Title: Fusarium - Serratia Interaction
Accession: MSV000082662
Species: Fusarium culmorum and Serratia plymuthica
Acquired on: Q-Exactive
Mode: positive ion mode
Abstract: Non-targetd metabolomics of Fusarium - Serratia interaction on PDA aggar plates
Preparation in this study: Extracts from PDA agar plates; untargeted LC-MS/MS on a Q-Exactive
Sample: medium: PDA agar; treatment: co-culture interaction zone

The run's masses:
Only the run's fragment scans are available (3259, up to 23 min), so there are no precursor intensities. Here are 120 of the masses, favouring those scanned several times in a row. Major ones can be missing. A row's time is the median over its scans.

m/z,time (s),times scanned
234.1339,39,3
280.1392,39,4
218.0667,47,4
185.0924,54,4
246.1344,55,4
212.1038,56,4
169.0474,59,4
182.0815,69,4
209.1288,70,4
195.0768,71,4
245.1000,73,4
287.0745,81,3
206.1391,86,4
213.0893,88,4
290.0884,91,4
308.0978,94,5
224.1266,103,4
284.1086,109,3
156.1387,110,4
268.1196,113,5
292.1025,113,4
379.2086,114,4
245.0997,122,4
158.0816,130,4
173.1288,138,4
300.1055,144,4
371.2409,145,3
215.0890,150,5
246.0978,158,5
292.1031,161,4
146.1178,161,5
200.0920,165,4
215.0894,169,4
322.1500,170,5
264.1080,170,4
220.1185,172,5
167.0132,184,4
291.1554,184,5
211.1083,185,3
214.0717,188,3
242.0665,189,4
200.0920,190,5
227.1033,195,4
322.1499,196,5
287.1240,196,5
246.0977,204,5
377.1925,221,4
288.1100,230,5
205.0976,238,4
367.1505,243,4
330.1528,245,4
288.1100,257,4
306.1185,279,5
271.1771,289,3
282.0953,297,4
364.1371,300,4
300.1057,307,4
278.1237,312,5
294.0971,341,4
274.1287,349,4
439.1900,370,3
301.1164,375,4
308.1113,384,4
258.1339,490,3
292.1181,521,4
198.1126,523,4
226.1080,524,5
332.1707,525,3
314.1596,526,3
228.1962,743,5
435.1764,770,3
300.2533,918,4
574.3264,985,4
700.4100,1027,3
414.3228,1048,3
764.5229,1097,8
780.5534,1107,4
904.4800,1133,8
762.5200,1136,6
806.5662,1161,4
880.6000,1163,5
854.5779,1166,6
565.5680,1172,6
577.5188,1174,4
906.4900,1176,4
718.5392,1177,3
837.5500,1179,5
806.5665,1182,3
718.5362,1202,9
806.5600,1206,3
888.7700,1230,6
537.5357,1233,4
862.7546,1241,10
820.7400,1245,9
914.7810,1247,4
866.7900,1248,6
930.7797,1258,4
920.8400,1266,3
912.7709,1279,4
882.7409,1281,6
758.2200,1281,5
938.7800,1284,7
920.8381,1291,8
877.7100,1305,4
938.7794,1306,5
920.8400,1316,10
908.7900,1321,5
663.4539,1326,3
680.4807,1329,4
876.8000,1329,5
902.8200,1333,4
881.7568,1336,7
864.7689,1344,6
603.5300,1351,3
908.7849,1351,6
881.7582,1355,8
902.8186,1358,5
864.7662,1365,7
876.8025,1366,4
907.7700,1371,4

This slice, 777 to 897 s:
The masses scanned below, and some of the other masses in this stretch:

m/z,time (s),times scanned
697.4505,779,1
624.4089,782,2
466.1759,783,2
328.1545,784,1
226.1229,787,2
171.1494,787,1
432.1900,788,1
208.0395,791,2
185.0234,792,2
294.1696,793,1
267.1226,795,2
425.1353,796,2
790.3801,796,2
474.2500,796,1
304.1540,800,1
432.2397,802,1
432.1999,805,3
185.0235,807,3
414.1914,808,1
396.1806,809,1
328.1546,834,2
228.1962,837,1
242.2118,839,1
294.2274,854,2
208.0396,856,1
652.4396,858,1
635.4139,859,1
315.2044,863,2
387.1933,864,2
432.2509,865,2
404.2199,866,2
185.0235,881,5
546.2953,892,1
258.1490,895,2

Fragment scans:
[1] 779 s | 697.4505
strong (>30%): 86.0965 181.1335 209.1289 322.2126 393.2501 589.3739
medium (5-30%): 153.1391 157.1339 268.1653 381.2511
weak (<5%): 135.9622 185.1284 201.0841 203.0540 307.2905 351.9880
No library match. No confident formula. Fragments with one fitting formula: 153.1391 C9H17N2+, 86.0965 C5H12N+. Often a marker: 86.0965 (leucine or isoleucine immonium); isomers are possible.

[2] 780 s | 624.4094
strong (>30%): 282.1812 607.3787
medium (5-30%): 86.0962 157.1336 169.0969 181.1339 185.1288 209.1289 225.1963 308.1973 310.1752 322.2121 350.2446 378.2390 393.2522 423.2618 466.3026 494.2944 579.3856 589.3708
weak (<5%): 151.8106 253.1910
Likely formula C30H50N6O7 ([M+NH4]+, ion C30H54N7O7+). Likely class: Carboxylic acids and derivatives.
Fragment ions:
86.0962: C5H12N+
157.1336: C8H17N2O+
169.0969: C8H13N2O2+
181.1339: C10H17N2O+
185.1288: C9H17N2O2+
209.1289: C11H17N2O2+
225.1963: C13H25N2O+
253.1910: C14H25N2O2+
282.1812: C14H24N3O3+
308.1973: C16H26N3O3+
322.2121: C17H28N3O3+
350.2446: C19H32N3O3+
378.2390: C20H32N3O4+
423.2618: C21H35N4O5+
466.3026: C23H40N5O5+
579.3856: C29H51N6O6+
589.3708: C30H49N6O6+
607.3787: C30H51N6O7+
Possible structures for C30H50N6O7 [M+NH4]+ (probability):
0.23 fusahexin, CC(C)CC1NC(=O)C(C)NC(=O)C(CC(C)C)NC(=O)C(CC(C)C)NC(=O)C2CCC3OC(C)C(NC1=O)C(=O)N32
0.77 not listed

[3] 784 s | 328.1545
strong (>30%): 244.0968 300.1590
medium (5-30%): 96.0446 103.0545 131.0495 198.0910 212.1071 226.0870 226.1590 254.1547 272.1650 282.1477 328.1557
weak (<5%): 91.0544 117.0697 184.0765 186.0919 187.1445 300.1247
Ion formula C19H22NO4+; adduct and structure open.
Fragment ions:
96.0446: C5H6NO+
103.0545: C8H7+
131.0495: C9H7O+
184.0765: C12H10NO+
198.0910: C13H12NO+
212.1071: C14H14NO+
226.0870: C14H12NO2+
226.1590: C16H20N+
244.0968: C14H14NO3+
254.1547: C17H20NO+
272.1650: C17H22NO2+
282.1477: C18H20NO2+
300.1590: C18H22NO3+
328.1557: C19H22NO4+ precursor

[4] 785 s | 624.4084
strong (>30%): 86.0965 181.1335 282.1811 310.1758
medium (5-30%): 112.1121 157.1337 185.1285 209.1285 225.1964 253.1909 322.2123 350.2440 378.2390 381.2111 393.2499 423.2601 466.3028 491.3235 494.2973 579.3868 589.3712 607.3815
Likely formula C30H50N6O7 ([M+NH4]+, ion C30H54N7O7+).
Fragment ions:
86.0965: C5H12N+
112.1121: C7H14N+
157.1337: C8H17N2O+
181.1335: C10H17N2O+
185.1285: C9H17N2O2+
209.1285: C11H17N2O2+
225.1964: C13H25N2O+
253.1909: C14H25N2O2+
282.1811: C14H24N3O3+
310.1758: C15H24N3O4+
322.2123: C17H28N3O3+
350.2440: C19H32N3O3+
378.2390: C20H32N3O4+
381.2111: C13H29N6O7+
393.2499: C20H33N4O4+
423.2601: C21H35N4O5+
466.3028: C23H40N5O5+
491.3235: C26H43N4O5+
494.2973: C24H40N5O6+
579.3868: C29H51N6O6+
589.3712: C30H49N6O6+
607.3815: C30H51N6O7+
Possible structures for C30H50N6O7 [M+NH4]+ (probability):
0.23 fusahexin, CC(C)CC1NC(=O)C(C)NC(=O)C(CC(C)C)NC(=O)C(CC(C)C)NC(=O)C2CCC3OC(C)C(NC1=O)C(=O)N32
0.77 not listed

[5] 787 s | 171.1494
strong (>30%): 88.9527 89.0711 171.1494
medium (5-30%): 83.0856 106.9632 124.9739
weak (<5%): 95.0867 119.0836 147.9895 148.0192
Likely formula C9H18N2O ([M+H]+, ion C9H19N2O+).
Fragment ions:
83.0856: C6H11+
89.0711: C3H9N2O+
171.1494: C9H19N2O+ precursor

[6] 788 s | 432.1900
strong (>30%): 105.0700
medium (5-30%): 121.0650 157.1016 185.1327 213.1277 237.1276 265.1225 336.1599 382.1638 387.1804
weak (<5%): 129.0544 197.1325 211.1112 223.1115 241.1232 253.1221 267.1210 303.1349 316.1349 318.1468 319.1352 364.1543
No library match. No confident formula. Fragments with one fitting formula: 157.1016 C12H13+, 105.0700 C8H9+.

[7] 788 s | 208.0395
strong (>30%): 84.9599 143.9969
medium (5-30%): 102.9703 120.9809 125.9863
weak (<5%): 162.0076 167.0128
Likely calcium adduct ion: CaC7H10N3O2+.

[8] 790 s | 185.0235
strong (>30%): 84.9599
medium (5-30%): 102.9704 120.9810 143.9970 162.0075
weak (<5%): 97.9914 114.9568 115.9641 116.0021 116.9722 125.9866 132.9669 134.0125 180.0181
Likely calcium adduct ion: CaC5H9N2O3+.

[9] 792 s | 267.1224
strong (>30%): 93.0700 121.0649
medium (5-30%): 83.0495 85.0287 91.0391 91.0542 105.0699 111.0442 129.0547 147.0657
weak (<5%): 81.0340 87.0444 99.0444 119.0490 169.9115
Ion formula C14H19O5+; adduct and structure open.
Fragment ions:
83.0495: C5H7O+
85.0287: C4H5O2+
91.0391: C3H7O3+
91.0542: C7H7+
93.0700: C7H9+
105.0699: C8H9+
111.0442: C6H7O2+
121.0649: C8H9O+
129.0547: C6H9O3+
147.0657: C6H11O4+

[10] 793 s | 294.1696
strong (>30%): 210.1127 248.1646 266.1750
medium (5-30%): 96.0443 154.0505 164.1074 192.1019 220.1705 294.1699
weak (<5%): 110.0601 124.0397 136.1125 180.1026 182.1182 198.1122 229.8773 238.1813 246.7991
Ion formula C16H24NO4+; adduct and structure open.
Fragment ions:
96.0443: C5H6NO+
154.0505: C7H8NO3+
164.1074: C10H14NO+
180.1026: C10H14NO2+
192.1019: C11H14NO2+
210.1127: C11H16NO3+
220.1705: C14H22NO+
248.1646: C15H22NO2+
266.1750: C15H24NO3+
294.1699: C16H24NO4+ precursor

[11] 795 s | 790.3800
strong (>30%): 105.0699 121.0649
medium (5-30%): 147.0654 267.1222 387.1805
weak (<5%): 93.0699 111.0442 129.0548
Best ion formula, uncertain: C44H56NO12+. Another ion of the same compound would help confirm this.
Fragment ions:
105.0699: C8H9+
121.0649: C8H9O+
129.0548: C6H9O3+
147.0654: C6H11O4+
267.1222: C14H19O5+
387.1805: C22H27O6+

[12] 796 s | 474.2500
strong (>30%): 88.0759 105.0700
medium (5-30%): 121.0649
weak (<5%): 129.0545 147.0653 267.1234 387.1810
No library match. Ranked ion formulas (unconfirmed): C26H36NO7+, score 0.48. Fragments with one fitting formula: 105.0700 C8H9+, 88.0759 C4H10NO+.

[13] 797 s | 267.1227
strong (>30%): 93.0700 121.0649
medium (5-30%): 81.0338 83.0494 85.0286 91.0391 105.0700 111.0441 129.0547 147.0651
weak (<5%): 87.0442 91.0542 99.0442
Ion formula C14H19O5+; adduct and structure open.
Fragment ions:
81.0338: C5H5O+
83.0494: C5H7O+
85.0286: C4H5O2+
91.0391: C3H7O3+
91.0542: C7H7+
93.0700: C7H9+
105.0700: C8H9+
111.0441: C6H7O2+
121.0649: C8H9O+
129.0547: C6H9O3+
147.0651: C6H11O4+

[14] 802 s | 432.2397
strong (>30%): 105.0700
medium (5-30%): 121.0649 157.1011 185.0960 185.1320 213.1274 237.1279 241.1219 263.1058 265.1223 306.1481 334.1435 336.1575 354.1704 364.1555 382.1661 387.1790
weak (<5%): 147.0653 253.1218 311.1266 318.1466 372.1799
Best ion formula, uncertain: C25H30N5O2+.
Fragment ions:
105.0700: C8H9+
121.0649: C8H9O+
157.1011: C12H13+
185.0960: C13H13O+
185.1320: C14H17+
213.1274: C15H17O+
237.1279: C17H17O+
241.1219: C16H17O2+
265.1223: C18H17O2+
306.1481: C20H20NO2+
336.1575: C19H20N4O2+•
354.1704: C22H20N5+

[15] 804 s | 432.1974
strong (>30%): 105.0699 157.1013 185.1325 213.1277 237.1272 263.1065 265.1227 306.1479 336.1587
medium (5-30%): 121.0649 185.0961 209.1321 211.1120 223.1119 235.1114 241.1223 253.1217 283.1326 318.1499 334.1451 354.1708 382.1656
Likely calcium adduct ion: CaC17H34N3O7+.

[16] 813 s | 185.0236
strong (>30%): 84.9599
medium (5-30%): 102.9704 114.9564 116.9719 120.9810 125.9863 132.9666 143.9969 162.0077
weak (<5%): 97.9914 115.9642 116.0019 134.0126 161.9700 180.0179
Likely calcium adduct ion: CaC5H9N2O3+.

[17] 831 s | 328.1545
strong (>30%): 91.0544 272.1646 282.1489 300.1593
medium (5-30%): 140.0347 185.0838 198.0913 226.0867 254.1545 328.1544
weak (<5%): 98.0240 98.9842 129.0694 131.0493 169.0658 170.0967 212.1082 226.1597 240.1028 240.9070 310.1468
Ion formula C19H22NO4+; adduct and structure open.
Fragment ions:
91.0544: C7H7+
131.0493: C9H7O+
140.0347: C6H6NO3+
170.0967: C12H12N+
185.0838: C12H11NO+•
198.0913: C13H12NO+
226.0867: C14H12NO2+
254.1545: C17H20NO+
272.1646: C17H22NO2+
282.1489: C18H20NO2+
300.1593: C18H22NO3+
328.1544: C19H22NO4+ precursor

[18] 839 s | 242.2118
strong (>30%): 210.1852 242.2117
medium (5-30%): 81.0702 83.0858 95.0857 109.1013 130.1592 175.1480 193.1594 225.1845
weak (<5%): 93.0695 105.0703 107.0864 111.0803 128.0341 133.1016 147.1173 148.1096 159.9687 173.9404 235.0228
[M+H]+ of C14H27NO2; a weak lead is methyl (Z)-13-aminotridec-8-enoate, COC(=O)CCCCCCC=CCCCCN or something close to it.
Fragment ions:
81.0702: C6H9+
83.0858: C6H11+
93.0695: C7H9+
95.0857: C7H11+
105.0703: C8H9+
107.0864: C8H11+
109.1013: C8H13+
111.0803: C7H11O+
130.1592: C8H20N+
133.1016: C10H13+
147.1173: C11H15+
175.1480: C13H19+
193.1594: C13H21O+
210.1852: C13H24NO+
225.1845: C14H25O2+
242.2117: C14H28NO2+ precursor

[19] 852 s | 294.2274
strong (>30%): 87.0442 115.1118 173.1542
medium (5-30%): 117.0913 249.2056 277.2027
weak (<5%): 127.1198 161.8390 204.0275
Ion formula C14H32NO5+; adduct and structure open.
Fragment ions:
87.0442: C4H7O2+
115.1118: C7H15O+
117.0913: C6H13O2+
173.1542: C10H21O2+
249.2056: C13H29O4+
277.2027: C14H29O5+

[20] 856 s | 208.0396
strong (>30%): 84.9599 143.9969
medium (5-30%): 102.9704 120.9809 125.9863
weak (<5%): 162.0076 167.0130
Likely calcium adduct ion: CaC7H10N3O2+.

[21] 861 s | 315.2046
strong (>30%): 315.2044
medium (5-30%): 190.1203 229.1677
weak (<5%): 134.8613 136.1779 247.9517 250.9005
Likely formula C17H28N2O2 ([M+Na]+, ion C17H28N2NaO2+).
Fragment ions:
190.1203: C10H17NNaO+
229.1677: C13H22N2Na+
315.2044: C17H28N2NaO2+ precursor

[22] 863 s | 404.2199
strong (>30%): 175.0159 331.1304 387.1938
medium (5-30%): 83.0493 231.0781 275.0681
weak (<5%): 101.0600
Reads as metal adduct ion.

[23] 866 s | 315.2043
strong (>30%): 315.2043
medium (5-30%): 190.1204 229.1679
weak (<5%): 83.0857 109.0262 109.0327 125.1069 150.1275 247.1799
Likely formula C17H28N2O2 ([M+Na]+, ion C17H28N2NaO2+).
Fragment ions:
83.0857: C6H11+
109.0262: C4H6NaO2+
150.1275: C10H16N+
190.1204: C10H17NNaO+
229.1679: C13H22N2Na+
315.2043: C17H28N2NaO2+ precursor
Possible structures for C17H28N2O2 [M+Na]+ (probability):
0.14 N-cyclohexyl-N-(cyclohexylcarbamoyl)-2-methylprop-2-enamide, C=C(C)C(=O)N(C(=O)NC1CCCCC1)C1CCCCC1
0.09 (N,N'-dicyclohexylcarbamimidoyl) 2-methylprop-2-enoate, C=C(C)C(=O)OC(=NC1CCCCC1)NC1CCCCC1
0.77 not listed

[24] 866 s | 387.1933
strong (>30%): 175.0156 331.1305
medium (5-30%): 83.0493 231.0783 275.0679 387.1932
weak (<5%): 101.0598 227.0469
Best ion formula, uncertain: C21H27N2O5+.
Fragment ions:
83.0493: C5H7O+
101.0598: C5H9O2+
275.0679: C13H11N2O5+
331.1305: C17H19N2O5+
387.1932: C21H27N2O5+ precursor

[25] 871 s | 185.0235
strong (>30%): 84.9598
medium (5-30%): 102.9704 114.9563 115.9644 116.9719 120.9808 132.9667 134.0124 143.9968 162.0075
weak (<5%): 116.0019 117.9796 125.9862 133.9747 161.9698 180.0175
Likely calcium adduct ion: CaC5H9N2O3+.

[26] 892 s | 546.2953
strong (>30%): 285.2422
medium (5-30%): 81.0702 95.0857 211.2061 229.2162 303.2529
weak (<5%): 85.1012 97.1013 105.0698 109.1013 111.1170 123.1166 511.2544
A weak lead: SQMG 14:0, C23H44O11S, [M+NH4]+.
Fragment ions:
81.0702: C6H9+
95.0857: C7H11+
211.2061: C14H27O+
229.2162: C14H29O2+
285.2422: C17H33O3+
303.2529: C17H35O4+

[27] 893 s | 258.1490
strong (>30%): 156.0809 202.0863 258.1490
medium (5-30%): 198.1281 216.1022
Likely formula C16H19NO2 ([M+H]+, ion C16H20NO2+). Likely class: Indoles and derivatives.
Fragment ions:
156.0809: C11H10N+
198.1281: C14H16N+
202.0863: C12H12NO2+
216.1022: C13H14NO2+
258.1490: C16H20NO2+ precursor
Possible structures for C16H19NO2 [M+H]+ (probability):
0.13 6-(2-methylpropoxy)-2,3,4,9-tetrahydro-1H-carbazol-1-one, CC(C)COc1ccc2[nH]c3c(c2c1)CCCC3=O
0.12 3-[7-(3-methylbut-2-enyl)-1H-indol-3-yl]propanoic acid, CC(C)=CCc1cccc2c(CCC(=O)O)c[nH]c12
0.05 methyl 2-[2-(2-methylbut-3-en-2-yl)-1H-indol-3-yl]acetate, C=CC(C)(C)c1[nH]c2ccccc2c1CC(=O)OC
0.70 not listed

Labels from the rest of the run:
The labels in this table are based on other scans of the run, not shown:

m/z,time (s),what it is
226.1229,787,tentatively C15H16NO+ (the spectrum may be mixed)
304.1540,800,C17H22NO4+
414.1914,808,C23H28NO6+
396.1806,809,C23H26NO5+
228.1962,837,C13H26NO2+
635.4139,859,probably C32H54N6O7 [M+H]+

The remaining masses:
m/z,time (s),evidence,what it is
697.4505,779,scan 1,not assigned
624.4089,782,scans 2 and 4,probably C30H50N6O7 [M+NH4]+
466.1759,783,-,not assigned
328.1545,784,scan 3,C19H22NO4+
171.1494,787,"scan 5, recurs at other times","probably C9H18N2O [M+H]+ (perhaps background, or a peak's tail)"
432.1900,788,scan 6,not assigned
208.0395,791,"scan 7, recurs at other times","probably a calcium adduct ion (perhaps background, or a peak's tail)"
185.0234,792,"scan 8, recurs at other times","probably a calcium adduct ion (perhaps background, or a peak's tail)"
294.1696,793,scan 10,C16H24NO4+
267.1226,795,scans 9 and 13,C14H19O5+
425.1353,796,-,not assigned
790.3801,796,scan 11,tentatively C44H56NO12+
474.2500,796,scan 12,not assigned
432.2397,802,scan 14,tentatively C25H30N5O2+
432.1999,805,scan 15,probably a calcium adduct ion
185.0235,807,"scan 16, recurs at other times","probably a calcium adduct ion (perhaps background, or a peak's tail)"
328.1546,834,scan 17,C19H22NO4+
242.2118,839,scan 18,"tentatively methyl (Z)-13-aminotridec-8-enoate or an isomer, C14H27NO2 [M+H]+"
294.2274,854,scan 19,C14H32NO5+
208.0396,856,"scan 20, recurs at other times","probably a calcium adduct ion (perhaps background, or a peak's tail)"
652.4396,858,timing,probably [M+NH4]+ of the molecule that gives 635.4139 (C32H54N6O7)
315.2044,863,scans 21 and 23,probably C17H28N2O2 [M+Na]+
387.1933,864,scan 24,tentatively C21H27N2O5+
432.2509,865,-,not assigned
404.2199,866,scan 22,probably a metal adduct ion
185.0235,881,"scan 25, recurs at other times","probably a calcium adduct ion (perhaps background, or a peak's tail)"
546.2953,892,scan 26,"tentatively SQMG 14:0, C23H44O11S [M+NH4]+"
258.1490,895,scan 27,probably C16H19NO2 [M+H]+

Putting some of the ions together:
- At 859 s, 2 masses probably come from one molecule, C32H54N6O7: 635.4139 [M+H]+ and 652.4396 [M+NH4]+.